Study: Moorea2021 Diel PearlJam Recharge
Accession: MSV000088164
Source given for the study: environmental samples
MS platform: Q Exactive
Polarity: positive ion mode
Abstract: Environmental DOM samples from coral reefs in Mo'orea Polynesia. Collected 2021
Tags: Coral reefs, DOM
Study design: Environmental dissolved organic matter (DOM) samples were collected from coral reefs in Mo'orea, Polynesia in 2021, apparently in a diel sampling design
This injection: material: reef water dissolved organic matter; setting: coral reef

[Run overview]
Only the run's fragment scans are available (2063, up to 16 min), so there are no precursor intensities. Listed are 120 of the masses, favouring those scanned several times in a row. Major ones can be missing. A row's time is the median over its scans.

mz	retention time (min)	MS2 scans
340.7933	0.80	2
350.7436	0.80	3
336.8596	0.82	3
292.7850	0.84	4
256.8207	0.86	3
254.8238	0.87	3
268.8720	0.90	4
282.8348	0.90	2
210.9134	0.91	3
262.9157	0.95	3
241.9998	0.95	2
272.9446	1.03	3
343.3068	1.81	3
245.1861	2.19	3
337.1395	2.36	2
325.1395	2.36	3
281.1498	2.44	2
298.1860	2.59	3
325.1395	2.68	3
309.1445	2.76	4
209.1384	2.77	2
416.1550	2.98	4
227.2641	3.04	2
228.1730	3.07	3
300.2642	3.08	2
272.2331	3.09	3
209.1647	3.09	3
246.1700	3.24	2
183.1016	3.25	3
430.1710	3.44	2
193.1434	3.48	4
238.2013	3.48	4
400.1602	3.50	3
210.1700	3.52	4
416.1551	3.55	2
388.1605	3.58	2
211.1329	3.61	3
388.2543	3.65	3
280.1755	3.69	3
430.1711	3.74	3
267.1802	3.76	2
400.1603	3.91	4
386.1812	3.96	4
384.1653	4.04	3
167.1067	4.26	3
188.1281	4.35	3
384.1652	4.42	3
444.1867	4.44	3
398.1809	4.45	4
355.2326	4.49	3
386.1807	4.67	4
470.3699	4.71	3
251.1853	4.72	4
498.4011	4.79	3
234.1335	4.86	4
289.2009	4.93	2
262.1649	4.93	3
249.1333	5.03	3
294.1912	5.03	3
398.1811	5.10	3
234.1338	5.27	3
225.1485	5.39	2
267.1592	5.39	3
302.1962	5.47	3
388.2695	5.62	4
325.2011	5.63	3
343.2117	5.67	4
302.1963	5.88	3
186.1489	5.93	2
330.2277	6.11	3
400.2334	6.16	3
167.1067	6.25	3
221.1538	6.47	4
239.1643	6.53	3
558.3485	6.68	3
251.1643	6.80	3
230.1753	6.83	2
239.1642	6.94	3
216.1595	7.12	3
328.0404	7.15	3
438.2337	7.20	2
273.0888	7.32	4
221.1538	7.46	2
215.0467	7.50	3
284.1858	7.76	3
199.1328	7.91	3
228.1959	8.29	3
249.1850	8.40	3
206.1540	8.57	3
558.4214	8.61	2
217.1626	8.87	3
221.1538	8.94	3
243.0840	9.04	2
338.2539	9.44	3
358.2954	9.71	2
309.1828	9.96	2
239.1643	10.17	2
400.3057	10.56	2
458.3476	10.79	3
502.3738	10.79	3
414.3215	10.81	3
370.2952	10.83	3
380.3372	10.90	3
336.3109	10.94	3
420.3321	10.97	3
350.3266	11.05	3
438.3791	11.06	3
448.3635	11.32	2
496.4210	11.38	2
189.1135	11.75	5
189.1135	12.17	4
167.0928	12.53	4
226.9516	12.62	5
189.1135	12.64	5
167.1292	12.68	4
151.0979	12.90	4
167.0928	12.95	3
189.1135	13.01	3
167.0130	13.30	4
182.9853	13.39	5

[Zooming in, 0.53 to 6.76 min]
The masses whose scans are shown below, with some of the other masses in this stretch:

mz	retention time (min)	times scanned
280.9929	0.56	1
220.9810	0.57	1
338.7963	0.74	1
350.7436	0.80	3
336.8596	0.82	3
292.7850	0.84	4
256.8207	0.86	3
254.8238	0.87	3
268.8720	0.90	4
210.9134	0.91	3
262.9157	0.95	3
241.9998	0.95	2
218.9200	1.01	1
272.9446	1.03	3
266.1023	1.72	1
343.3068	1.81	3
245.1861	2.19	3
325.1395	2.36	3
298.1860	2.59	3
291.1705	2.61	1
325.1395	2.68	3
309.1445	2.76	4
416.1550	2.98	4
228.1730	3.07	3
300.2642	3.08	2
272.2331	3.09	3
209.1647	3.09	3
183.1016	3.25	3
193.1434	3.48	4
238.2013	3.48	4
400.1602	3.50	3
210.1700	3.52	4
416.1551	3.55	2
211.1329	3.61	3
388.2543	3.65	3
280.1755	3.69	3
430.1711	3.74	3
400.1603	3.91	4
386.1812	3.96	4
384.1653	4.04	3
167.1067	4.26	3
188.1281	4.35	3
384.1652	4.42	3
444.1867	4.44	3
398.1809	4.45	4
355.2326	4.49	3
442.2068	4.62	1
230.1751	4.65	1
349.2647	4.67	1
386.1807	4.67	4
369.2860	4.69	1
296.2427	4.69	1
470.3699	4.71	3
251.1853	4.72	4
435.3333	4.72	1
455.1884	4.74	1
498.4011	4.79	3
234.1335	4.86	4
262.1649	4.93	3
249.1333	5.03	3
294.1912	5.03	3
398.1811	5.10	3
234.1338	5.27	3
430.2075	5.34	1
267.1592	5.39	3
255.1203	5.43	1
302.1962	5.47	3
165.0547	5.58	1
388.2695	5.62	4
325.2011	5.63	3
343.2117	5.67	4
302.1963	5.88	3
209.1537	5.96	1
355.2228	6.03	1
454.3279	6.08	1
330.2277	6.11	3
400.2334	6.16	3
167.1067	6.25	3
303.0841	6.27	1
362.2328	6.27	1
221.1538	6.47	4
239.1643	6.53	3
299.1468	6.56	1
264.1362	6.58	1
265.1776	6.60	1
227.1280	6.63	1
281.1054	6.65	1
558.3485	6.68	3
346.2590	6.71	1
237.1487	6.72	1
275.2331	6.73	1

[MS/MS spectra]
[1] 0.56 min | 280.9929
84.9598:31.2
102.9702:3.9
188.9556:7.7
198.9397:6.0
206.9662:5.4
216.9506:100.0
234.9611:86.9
Likely inorganic or metal-containing ion.

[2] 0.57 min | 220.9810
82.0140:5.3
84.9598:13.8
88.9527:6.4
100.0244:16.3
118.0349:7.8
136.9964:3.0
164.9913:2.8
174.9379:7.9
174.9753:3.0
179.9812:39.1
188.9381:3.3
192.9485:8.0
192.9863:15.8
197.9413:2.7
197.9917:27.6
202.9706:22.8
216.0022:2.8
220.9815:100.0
Likely inorganic or metal-containing ion. A better scan would help confirm this.

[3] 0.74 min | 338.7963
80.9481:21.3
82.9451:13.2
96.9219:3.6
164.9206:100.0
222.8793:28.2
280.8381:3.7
Likely inorganic or metal-containing ion.

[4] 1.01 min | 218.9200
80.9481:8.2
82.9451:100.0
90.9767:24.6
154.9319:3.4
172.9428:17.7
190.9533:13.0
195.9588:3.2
Ion formula probably C3HCl2F3NaO2+.
Peaks: m/z 82.9451 CHCl2+
Structure candidates for C3HCl2F3O2 [M+Na]+, most likely first: dichloromethyl 2,2,2-trifluoroacetate, O=C(OC(Cl)Cl)C(F)(F)F, p=0.36 | not listed, p=0.64

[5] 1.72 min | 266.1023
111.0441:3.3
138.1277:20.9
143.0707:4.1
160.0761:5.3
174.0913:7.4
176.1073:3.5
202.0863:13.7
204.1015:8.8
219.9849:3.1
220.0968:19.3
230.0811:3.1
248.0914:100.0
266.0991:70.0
Likely formula C13H15NO5 ([M+H]+, ion C13H16NO5+).
Peaks: m/z 248.0914 C13H14NO4+ (loss of H2O) | m/z 220.0968 C12H14NO3+ (loss of CH2O2) | m/z 204.1015 C12H14NO2+ (loss of CH2O3) | m/z 202.0863 C12H12NO2+ (loss of CH2O2 + H2O) | m/z 174.0913 C11H12NO+ (loss of C2H4O4) | m/z 160.0761 C10H10NO+ | m/z 143.0707 C7H11O3+

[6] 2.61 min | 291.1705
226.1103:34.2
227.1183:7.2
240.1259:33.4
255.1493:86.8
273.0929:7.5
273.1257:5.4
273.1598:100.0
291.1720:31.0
Likely formula C16H22N2O3 ([M+H]+, ion C16H23N2O3+).
Peaks: m/z 291.1720 precursor | m/z 273.1598 C16H21N2O2+ (loss of H2O) | m/z 255.1493 C16H19N2O+ (loss of 2 H2O) | m/z 240.1259 C15H16N2O+• | m/z 227.1183 C14H15N2O+ | m/z 226.1103 C14H14N2O+•

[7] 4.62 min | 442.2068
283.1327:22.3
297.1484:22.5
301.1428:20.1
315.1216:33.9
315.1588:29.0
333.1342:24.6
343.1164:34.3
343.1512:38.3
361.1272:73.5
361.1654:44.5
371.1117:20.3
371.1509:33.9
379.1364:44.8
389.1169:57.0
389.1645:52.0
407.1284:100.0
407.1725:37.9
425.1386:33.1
Likely formula C21H28O9 ([M+NH4]+, ion C21H32NO9+).

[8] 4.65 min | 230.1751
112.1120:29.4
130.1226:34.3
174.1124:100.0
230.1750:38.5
[M+H]+ of C12H23NO3, probably Icaridin, CCC(C)OC(=O)N1CCCCC1CCO. Class: Piperidines.
Peaks: m/z 230.1750 precursor | m/z 174.1124 C8H16NO3+ (piece *OC(=O)N1CCCCC1CCO) | m/z 130.1226 C7H16NO+ (piece *N1CCCCC1CCO) | m/z 112.1120 C7H14N+
Structure candidates for C12H23NO3 [M+H]+, most likely first: Icaridin, CCC(C)OC(=O)N1CCCCC1CCO, p=0.81 | not listed, p=0.19

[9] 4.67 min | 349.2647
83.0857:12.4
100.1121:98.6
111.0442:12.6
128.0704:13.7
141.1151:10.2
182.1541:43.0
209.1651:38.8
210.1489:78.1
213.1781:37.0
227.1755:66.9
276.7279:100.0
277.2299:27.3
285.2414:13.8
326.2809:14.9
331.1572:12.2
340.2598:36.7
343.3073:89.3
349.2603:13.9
By mass alone: 128.0704 C6H10NO2+, 111.0442 C6H7O2+, 100.1121 C6H14N+, 83.0857 C6H11+. No formula scored well. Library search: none.

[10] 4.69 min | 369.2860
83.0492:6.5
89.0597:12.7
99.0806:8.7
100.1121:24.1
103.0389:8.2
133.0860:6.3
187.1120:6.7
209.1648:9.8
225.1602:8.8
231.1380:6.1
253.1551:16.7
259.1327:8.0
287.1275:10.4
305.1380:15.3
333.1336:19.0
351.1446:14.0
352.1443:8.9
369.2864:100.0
By mass alone: 133.0860 C6H13O3+, 103.0389 C4H7O3+, 100.1121 C6H14N+, 99.0806 C6H11O+, 89.0597 C4H9O2+, 83.0492 C5H7O+. No formula scored well. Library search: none.

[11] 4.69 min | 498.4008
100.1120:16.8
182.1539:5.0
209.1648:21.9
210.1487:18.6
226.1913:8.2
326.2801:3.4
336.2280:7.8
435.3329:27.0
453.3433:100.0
Ion formula probably C25H56NO8+. The call may need more than this one scan.
Peaks: m/z 453.3433 C23H49O8+ (loss of C2H7N) | m/z 435.3329 C23H47O7+ | m/z 210.1487 C12H20NO2+ | m/z 182.1539 C11H20NO+
Structure candidates for C25H52O8 [M+NH4]+, most likely first: CCCCCCCCCCCOCCOCCOCCOCCOCCOCCOCCO, p=0.35 | not listed, p=0.65

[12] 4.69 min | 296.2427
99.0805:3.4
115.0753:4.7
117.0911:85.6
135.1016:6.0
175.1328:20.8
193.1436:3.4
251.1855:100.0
Tentatively CCOCC(C)OCC(C)OCC(C)OCC(C)O (C14H30O5, [M+NH4]+). Class: Organooxygen compounds.
Peaks: m/z 251.1855 C12H27O5+ (loss of C2H7N) | m/z 135.1016 C6H15O3+ | m/z 117.0911 C6H13O2+ | m/z 115.0753 C6H11O2+
Structure candidates for C14H30O5 [M+NH4]+, most likely first: CCOCC(C)OCC(C)OCC(C)OCC(C)O, p=0.62 | 2-[2-[2-(2-ethoxypropoxy)propoxy]propoxy]propan-1-ol, CCOC(C)COC(C)COC(C)COC(C)CO, p=0.06 | not listed, p=0.32

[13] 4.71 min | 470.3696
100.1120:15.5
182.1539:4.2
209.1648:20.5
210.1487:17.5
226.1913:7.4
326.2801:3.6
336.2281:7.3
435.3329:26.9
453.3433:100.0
Tentatively O=C1CCCCC(=O)NCCCCCCNC(=O)CCCCC(=O)NCCCCCCN1 (C24H44N4O4, [M+NH4]+).
Peaks: m/z 453.3433 C24H45N4O4+ (loss of NH3) | m/z 435.3329 C24H43N4O3+ (loss of H2O + NH3) | m/z 226.1913 C12H24N3O+ | m/z 210.1487 C12H20NO2+ | m/z 209.1648 C12H21N2O+ | m/z 182.1539 C11H20NO+ | m/z 100.1120 C6H14N+
Structure candidates for C24H44N4O4 [M+NH4]+, most likely first: O=C1CCCCC(=O)NCCCCCCNC(=O)CCCCC(=O)NCCCCCCN1, p=0.68 | not listed, p=0.32

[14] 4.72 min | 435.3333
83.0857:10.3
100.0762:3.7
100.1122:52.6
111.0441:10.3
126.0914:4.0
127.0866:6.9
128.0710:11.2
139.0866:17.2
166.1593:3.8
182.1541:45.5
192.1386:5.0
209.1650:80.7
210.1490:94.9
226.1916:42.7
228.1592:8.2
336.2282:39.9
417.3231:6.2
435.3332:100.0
Appears at about the same time as scan 13, and together they fit one molecule, C24H44N4O4, as [M+NH4]+ there and [M+H-H2O]+ here. So this ion is probably C24H43N4O3+.
Peaks: m/z 435.3332 precursor | m/z 417.3231 C24H41N4O2+ (loss of H2O) | m/z 336.2282 C18H30N3O3+ (loss of C6H13N) | m/z 228.1592 C12H22NO3+ | m/z 226.1916 C12H24N3O+ | m/z 210.1490 C12H20NO2+ | m/z 209.1650 C12H21N2O+ | m/z 192.1386 C12H18NO+ | m/z 182.1541 C11H20NO+ | m/z 139.0866 C7H11N2O+ | m/z 128.0710 C6H10NO2+ | m/z 127.0866 C6H11N2O+ | m/z 126.0914 C7H12NO+ | m/z 111.0441 C6H7O2+ | m/z 100.1122 C6H14N+ | m/z 83.0857 C6H11+

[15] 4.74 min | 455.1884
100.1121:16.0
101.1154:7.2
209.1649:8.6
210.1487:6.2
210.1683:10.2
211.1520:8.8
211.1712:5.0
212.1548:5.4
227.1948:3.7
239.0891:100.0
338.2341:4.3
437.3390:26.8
Tentatively Lactone G (AA-DEG), O=C1CCCCC(=O)OCCOCCO1 (C10H16O5, [2M+Na]+). This ion alone may not settle the call.
Peaks: m/z 239.0891 C10H16NaO5+

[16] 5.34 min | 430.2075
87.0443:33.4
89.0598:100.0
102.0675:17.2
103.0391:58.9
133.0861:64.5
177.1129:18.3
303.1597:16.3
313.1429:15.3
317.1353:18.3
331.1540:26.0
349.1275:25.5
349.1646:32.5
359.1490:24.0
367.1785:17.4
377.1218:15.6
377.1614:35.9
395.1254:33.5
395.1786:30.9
Likely formula C20H28O9 ([M+NH4]+, ion C20H32NO9+).
Peaks: m/z 359.1490 C20H23O6+ | m/z 349.1646 C19H25O6+ | m/z 349.1275 C18H21O7+ | m/z 331.1540 C19H23O5+ | m/z 313.1429 C19H21O4+ | m/z 303.1597 C18H23O4+ | m/z 177.1129 C8H17O4+ | m/z 133.0861 C6H13O3+ | m/z 103.0391 C4H7O3+ | m/z 89.0598 C4H9O2+ | m/z 87.0443 C4H7O2+

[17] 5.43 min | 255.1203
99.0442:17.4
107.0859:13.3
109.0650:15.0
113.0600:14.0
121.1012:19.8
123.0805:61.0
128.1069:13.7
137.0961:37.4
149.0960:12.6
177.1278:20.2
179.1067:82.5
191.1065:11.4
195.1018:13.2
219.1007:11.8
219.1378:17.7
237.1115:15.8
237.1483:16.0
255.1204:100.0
Likely formula C11H20O5 ([M+Na]+, ion C11H20NaO5+). This ion alone may not settle the call.
Peaks: m/z 255.1204 precursor | m/z 195.1018 C11H15O3+ | m/z 179.1067 C11H15O2+ | m/z 149.0960 C10H13O+ | m/z 137.0961 C9H13O+ | m/z 123.0805 C8H11O+ | m/z 121.1012 C9H13+ | m/z 113.0600 C6H9O2+ | m/z 109.0650 C7H9O+ | m/z 107.0859 C8H11+ | m/z 99.0442 C5H7O2+

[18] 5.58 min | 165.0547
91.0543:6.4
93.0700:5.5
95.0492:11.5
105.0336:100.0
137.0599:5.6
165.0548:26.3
Ion formula C9H9O3+; adduct and structure open.
Peaks: m/z 165.0548 precursor | m/z 137.0599 C8H9O2+ (loss of CO) | m/z 105.0336 C7H5O+ (loss of C2H4O2) | m/z 95.0492 C6H7O+ (loss of C3H2O2) | m/z 93.0700 C7H9+ (loss of C2O3) | m/z 91.0543 C7H7+ (loss of C2H2O3)

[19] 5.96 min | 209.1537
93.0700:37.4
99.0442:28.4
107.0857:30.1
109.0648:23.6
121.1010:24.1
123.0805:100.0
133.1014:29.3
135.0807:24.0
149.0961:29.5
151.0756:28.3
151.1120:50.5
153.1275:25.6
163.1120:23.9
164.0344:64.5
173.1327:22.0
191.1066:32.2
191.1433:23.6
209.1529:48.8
Likely formula C13H20O2 ([M+H]+, ion C13H21O2+).
Peaks: m/z 209.1529 precursor | m/z 191.1433 C13H19O+ (loss of H2O) | m/z 173.1327 C13H17+ (loss of 2 H2O) | m/z 163.1120 C11H15O+ (loss of C2H6O) | m/z 153.1275 C10H17O+ (loss of C3H4O) | m/z 151.1120 C10H15O+ (loss of C3H6O) | m/z 151.0756 C9H11O2+ (loss of C4H10) | m/z 149.0961 C10H13O+ (loss of C3H8O) | m/z 135.0807 C9H11O+ (loss of C4H10O) | m/z 133.1014 C10H13+ (loss of C3H8O2) | m/z 123.0805 C8H11O+ (loss of C5H10O) | m/z 121.1010 C9H13+ (loss of C4H8O2) | m/z 109.0648 C7H9O+ | m/z 107.0857 C8H11+ | m/z 99.0442 C5H7O2+ | m/z 93.0700 C7H9+
Structure candidates for C13H20O2 [M+H]+, most likely first: CC(=O)C=CC12OC1(C)CCCC2(C)C, p=0.39 | hydroxy-beta-ionone, CC(=O)C=CC1=C(C)CC(O)CC1(C)C, p=0.11 | not listed, p=0.50

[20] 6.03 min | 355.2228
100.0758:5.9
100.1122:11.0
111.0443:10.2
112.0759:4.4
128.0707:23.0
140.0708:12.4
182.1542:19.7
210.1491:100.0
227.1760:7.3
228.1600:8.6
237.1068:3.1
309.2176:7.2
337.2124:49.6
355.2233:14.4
Ion formula C18H31N2O5+; adduct and structure open.
Peaks: m/z 355.2233 precursor | m/z 337.2124 C18H29N2O4+ (loss of H2O) | m/z 309.2176 C17H29N2O3+ (loss of CH2O2) | m/z 228.1600 C12H22NO3+ | m/z 227.1760 C12H23N2O2+ | m/z 210.1491 C12H20NO2+ | m/z 182.1542 C11H20NO+ | m/z 140.0708 C7H10NO2+ | m/z 128.0707 C6H10NO2+ | m/z 112.0759 C6H10NO+ | m/z 111.0443 C6H7O2+ | m/z 100.1122 C6H14N+ | m/z 100.0758 C5H10NO+
Structure candidates for C18H32N2O6 [M+H-H2O]+, most likely first: O=C(O)CCCCC(=O)NCCCCCCNC(=O)CCCCC(=O)O, p=0.18 | not listed, p=0.82

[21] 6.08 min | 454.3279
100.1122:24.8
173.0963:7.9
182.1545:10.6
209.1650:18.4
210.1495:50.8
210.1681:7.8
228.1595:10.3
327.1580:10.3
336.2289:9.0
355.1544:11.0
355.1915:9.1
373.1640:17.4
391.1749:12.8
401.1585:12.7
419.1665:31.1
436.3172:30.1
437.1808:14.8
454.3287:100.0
Neutral losses: H2O to 436.3172. By mass alone: 100.1122 C6H14N+. No formula scored well. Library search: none.

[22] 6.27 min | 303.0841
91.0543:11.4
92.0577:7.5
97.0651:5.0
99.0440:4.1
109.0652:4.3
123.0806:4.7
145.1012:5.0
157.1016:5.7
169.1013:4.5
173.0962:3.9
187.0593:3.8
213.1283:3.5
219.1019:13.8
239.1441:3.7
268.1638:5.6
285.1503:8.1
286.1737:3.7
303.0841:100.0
Ion formula probably C14H16NaO6+.
Peaks: m/z 303.0841 precursor | m/z 219.1019 C13H15O3+ (loss of CHNaO3) | m/z 187.0593 C8H11O5+ | m/z 173.0962 C12H13O+ | m/z 157.1016 C12H13+ | m/z 145.1012 C11H13+ | m/z 123.0806 C8H11O+ | m/z 109.0652 C7H9O+ | m/z 99.0440 C5H7O2+ | m/z 97.0651 C6H9O+ | m/z 91.0543 C7H7+

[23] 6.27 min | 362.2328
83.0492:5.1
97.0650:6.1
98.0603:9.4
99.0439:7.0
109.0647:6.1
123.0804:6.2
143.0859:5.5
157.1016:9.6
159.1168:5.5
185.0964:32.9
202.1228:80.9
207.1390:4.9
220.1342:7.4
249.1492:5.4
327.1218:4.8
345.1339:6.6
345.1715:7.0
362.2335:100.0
Ion formula C21H32NO4+; adduct and structure open.
Peaks: m/z 362.2335 precursor | m/z 249.1492 C15H21O3+ | m/z 220.1342 C13H18NO2+ | m/z 207.1390 C13H19O2+ | m/z 202.1228 C13H16NO+ | m/z 185.0964 C13H13O+ | m/z 159.1168 C12H15+ | m/z 157.1016 C12H13+ | m/z 143.0859 C11H11+ | m/z 123.0804 C8H11O+ | m/z 109.0647 C7H9O+ | m/z 99.0439 C5H7O2+ | m/z 98.0603 C5H8NO+ | m/z 97.0650 C6H9O+ | m/z 83.0492 C5H7O+

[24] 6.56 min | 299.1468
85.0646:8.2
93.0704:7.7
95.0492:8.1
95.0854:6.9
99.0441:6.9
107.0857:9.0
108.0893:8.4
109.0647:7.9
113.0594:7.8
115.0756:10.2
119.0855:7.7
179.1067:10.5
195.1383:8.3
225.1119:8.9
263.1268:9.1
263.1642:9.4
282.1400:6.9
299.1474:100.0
Likely formula C13H24O6 ([M+Na]+, ion C13H24NaO6+). This ion alone may not settle the call.
Peaks: m/z 299.1474 precursor | m/z 225.1119 C12H17O4+ | m/z 195.1383 C12H19O2+ | m/z 179.1067 C11H15O2+ | m/z 119.0855 C9H11+ | m/z 115.0756 C6H11O2+ | m/z 113.0594 C6H9O2+ | m/z 109.0647 C7H9O+ | m/z 107.0857 C8H11+ | m/z 99.0441 C5H7O2+ | m/z 95.0854 C7H11+ | m/z 95.0492 C6H7O+ | m/z 93.0704 C7H9+ | m/z 85.0646 C5H9O+

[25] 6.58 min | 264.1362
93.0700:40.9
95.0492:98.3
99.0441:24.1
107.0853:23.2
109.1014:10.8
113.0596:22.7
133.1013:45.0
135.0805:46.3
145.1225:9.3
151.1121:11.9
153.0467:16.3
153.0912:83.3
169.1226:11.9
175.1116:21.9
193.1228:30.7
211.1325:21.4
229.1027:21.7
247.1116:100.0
Ion formula probably C12H23ClNO3+.
Peaks: m/z 169.1226 C10H17O2+ (loss of C2H6ClNO) | m/z 153.0912 C9H13O2+ | m/z 153.0467 C9H10Cl+ | m/z 151.1121 C10H15O+ | m/z 145.1225 C8H17O2+ | m/z 135.0805 C9H11O+ | m/z 133.1013 C10H13+ | m/z 113.0596 C6H9O2+ | m/z 109.1014 C8H13+ | m/z 107.0853 C8H11+ | m/z 99.0441 C5H7O2+ | m/z 95.0492 C6H7O+ | m/z 93.0700 C7H9+

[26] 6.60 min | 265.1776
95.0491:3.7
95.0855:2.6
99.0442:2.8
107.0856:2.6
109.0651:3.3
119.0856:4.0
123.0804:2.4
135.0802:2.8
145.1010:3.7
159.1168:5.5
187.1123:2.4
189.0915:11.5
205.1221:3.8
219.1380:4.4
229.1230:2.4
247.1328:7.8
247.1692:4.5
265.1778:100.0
By mass alone: 135.0802 C9H11O+, 99.0442 C5H7O2+, 95.0855 C7H11+. No formula scored well. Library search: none.

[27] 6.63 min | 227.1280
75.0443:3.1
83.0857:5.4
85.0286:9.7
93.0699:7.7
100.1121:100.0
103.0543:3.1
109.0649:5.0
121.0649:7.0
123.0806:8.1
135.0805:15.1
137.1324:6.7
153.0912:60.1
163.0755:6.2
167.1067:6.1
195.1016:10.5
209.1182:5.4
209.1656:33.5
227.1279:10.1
Likely formula C12H18O4 ([M+H]+, ion C12H19O4+).

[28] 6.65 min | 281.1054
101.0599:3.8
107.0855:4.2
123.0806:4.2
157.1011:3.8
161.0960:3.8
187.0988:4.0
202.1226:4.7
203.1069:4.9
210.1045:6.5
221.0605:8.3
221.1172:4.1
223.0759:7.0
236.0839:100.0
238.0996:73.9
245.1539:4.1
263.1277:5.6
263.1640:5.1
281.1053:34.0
Ion formula probably C14H18ClN2O2+.
Peaks: m/z 281.1053 precursor | m/z 238.0996 C13H17ClNO+ (loss of HNCO) | m/z 236.0839 C13H15ClNO+ (loss of CH3NO) | m/z 210.1045 C12H17ClN+ (loss of C2HNO2) | m/z 203.1069 C13H15O2+ (loss of CH3ClN2) | m/z 202.1226 C13H16NO+ (loss of CH2ClNO) | m/z 123.0806 C8H11O+ | m/z 107.0855 C8H11+

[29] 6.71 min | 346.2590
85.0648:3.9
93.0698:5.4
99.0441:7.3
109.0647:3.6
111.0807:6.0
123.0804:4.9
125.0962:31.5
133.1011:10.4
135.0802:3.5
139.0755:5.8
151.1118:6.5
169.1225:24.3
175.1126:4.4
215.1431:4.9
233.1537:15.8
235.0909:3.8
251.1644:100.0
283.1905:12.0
Likely formula C18H32O5 ([M+NH4]+, ion C18H36NO5+).
Peaks: m/z 283.1905 C16H27O4+ | m/z 251.1644 C15H23O3+ | m/z 233.1537 C15H21O2+ | m/z 215.1431 C15H19O+ | m/z 175.1126 C12H15O+ | m/z 169.1225 C10H17O2+ | m/z 151.1118 C10H15O+ | m/z 139.0755 C8H11O2+ | m/z 133.1011 C10H13+ | m/z 125.0962 C8H13O+ | m/z 123.0804 C8H11O+ | m/z 111.0807 C7H11O+ | m/z 99.0441 C5H7O2+ | m/z 93.0698 C7H9+

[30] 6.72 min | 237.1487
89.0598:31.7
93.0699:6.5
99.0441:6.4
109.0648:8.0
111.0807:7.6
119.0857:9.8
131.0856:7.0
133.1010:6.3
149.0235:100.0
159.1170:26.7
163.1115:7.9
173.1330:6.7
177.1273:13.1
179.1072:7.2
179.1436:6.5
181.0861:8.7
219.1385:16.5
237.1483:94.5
Likely formula C14H20O3 ([M+H]+, ion C14H21O3+).

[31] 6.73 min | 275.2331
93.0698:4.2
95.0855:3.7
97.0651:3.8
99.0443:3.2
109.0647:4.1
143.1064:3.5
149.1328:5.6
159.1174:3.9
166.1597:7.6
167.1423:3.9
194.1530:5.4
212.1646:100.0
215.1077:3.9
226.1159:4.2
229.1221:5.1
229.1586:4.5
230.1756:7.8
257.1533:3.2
Likely formula C14H27NO3 ([M+NH4]+, ion C14H31N2O3+).
Peaks: m/z 230.1756 C12H24NO3+ (loss of C2H7N) | m/z 212.1646 C12H22NO2+ | m/z 166.1597 C11H20N+ | m/z 149.1328 C11H17+ | m/z 109.0647 C7H9O+ | m/z 93.0698 C7H9+
Structure candidates for C14H27NO3 [M+NH4]+, most likely first: 12-(dimethylamino)-12-oxododecanoic acid, CN(C)C(=O)CCCCCCCCCCC(=O)O, p=0.24 | 12-(ethylamino)-12-oxododecanoic acid, CCNC(=O)CCCCCCCCCCC(=O)O, p=0.21 | N-Lauroylglycine, CCCCCCCCCCCC(=O)NCC(=O)O, p=0.03 | not listed, p=0.52

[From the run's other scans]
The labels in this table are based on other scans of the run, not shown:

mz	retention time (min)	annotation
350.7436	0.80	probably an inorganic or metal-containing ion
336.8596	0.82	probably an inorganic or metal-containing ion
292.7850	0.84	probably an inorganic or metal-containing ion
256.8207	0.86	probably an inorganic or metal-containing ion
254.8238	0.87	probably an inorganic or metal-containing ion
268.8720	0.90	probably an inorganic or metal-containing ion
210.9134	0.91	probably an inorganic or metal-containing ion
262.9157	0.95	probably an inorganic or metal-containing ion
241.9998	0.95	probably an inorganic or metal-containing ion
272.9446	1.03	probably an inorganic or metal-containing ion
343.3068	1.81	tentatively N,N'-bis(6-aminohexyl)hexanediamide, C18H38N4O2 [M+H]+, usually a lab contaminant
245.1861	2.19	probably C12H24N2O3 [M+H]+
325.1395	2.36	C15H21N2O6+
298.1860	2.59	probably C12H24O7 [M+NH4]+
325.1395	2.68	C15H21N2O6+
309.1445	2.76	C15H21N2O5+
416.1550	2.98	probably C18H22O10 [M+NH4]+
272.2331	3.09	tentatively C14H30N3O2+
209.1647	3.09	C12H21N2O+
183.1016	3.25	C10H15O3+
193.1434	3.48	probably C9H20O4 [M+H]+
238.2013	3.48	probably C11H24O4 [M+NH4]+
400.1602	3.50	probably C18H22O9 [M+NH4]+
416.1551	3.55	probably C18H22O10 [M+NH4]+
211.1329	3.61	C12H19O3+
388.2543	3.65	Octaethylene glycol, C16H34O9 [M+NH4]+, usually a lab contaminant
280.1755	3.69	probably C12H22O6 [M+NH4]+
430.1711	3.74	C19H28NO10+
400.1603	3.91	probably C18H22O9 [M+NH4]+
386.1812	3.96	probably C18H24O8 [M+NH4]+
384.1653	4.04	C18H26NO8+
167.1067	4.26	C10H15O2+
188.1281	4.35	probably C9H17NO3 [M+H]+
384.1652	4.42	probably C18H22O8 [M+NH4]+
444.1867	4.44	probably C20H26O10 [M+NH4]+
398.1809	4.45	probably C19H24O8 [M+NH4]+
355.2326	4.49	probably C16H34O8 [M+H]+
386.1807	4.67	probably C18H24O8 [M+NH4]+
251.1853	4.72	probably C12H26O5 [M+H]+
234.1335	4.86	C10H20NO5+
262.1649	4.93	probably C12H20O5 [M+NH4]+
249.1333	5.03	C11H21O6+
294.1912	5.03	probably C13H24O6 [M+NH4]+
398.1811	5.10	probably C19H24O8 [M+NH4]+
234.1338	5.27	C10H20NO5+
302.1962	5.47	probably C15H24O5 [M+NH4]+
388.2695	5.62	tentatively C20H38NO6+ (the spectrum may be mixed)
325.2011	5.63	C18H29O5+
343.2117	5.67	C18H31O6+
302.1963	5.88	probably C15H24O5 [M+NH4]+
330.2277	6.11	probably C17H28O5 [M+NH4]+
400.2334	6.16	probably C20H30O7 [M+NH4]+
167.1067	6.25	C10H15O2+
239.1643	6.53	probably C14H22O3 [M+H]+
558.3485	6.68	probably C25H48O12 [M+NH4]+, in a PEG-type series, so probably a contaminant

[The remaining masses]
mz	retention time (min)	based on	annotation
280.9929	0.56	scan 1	probably an inorganic or metal-containing ion
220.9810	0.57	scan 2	probably an inorganic or metal-containing ion
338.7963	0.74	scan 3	probably an inorganic or metal-containing ion
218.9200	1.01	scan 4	tentatively C3HCl2F3NaO2+
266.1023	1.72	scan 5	probably C13H15NO5 [M+H]+
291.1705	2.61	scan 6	probably C16H22N2O3 [M+H]+
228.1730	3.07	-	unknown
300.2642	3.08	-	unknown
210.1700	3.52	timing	probably [M+NH4]+ of the molecule that gives 193.1434 (C9H20O4)
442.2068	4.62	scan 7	probably C21H28O9 [M+NH4]+
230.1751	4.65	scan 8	likely Icaridin, C12H23NO3 [M+H]+
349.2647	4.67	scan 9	unknown
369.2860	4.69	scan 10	unknown
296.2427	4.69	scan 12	tentatively CCOCC(C)OCC(C)OCC(C)OCC(C)O, C14H30O5 [M+NH4]+, usually a lab contaminant
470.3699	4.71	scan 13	tentatively O=C1CCCCC(=O)NCCCCCCNC(=O)CCCCC(=O)NCCCCCCN1, C24H44N4O4 [M+NH4]+, usually a lab contaminant
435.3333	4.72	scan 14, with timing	probably [M+H-H2O]+ of the molecule that gives 470.3699 (tentatively O=C1CCCCC(=O)NCCCCCCNC(=O)CCCCC(=O)NCCCCCCN1), usually a lab contaminant
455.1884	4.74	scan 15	tentatively Lactone G (AA-DEG), C10H16O5 [2M+Na]+, usually a lab contaminant
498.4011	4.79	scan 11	tentatively C25H56NO8+
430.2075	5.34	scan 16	probably C20H28O9 [M+NH4]+
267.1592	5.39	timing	probably [M+H-H2O]+ of the molecule that gives 302.1962 (C15H24O5)
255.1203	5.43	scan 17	probably C11H20O5 [M+Na]+
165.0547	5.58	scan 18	C9H9O3+
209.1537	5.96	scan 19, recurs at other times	probably C13H20O2 [M+H]+ (perhaps background, or a peak's tail)
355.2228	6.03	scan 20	C18H31N2O5+
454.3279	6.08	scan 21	unknown
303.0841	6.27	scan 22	tentatively C14H16NaO6+
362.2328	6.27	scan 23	C21H32NO4+
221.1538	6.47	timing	probably [M+H-H2O]+ of the molecule that gives 239.1643 (C14H22O3)
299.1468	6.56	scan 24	probably C13H24O6 [M+Na]+
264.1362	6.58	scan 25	tentatively C12H23ClNO3+
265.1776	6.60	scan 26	unknown
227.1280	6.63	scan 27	probably C12H18O4 [M+H]+
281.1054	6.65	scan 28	tentatively C14H18ClN2O2+
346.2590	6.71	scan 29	probably C18H32O5 [M+NH4]+
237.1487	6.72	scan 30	probably C14H20O3 [M+H]+
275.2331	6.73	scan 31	probably C14H27NO3 [M+NH4]+

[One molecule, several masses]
- At 3.48 min, 2 masses probably come from one molecule, C9H20O4: 193.1434 [M+H]+ and 210.1700 [M+NH4]+.
- At 4.71 min, 2 masses probably come from one molecule, tentatively O=C1CCCCC(=O)NCCCCCCNC(=O)CCCCC(=O)NCCCCCCN1 (C24H44N4O4), usually a lab contaminant: 470.3699 [M+NH4]+ and 435.3333 [M+H-H2O]+.
- At 5.47 min, 2 masses probably come from one molecule, C15H24O5: 302.1962 [M+NH4]+ and 267.1592 [M+H-H2O]+.
- At 6.53 min, 2 masses probably come from one molecule, C14H22O3: 239.1643 [M+H]+ and 221.1538 [M+H-H2O]+.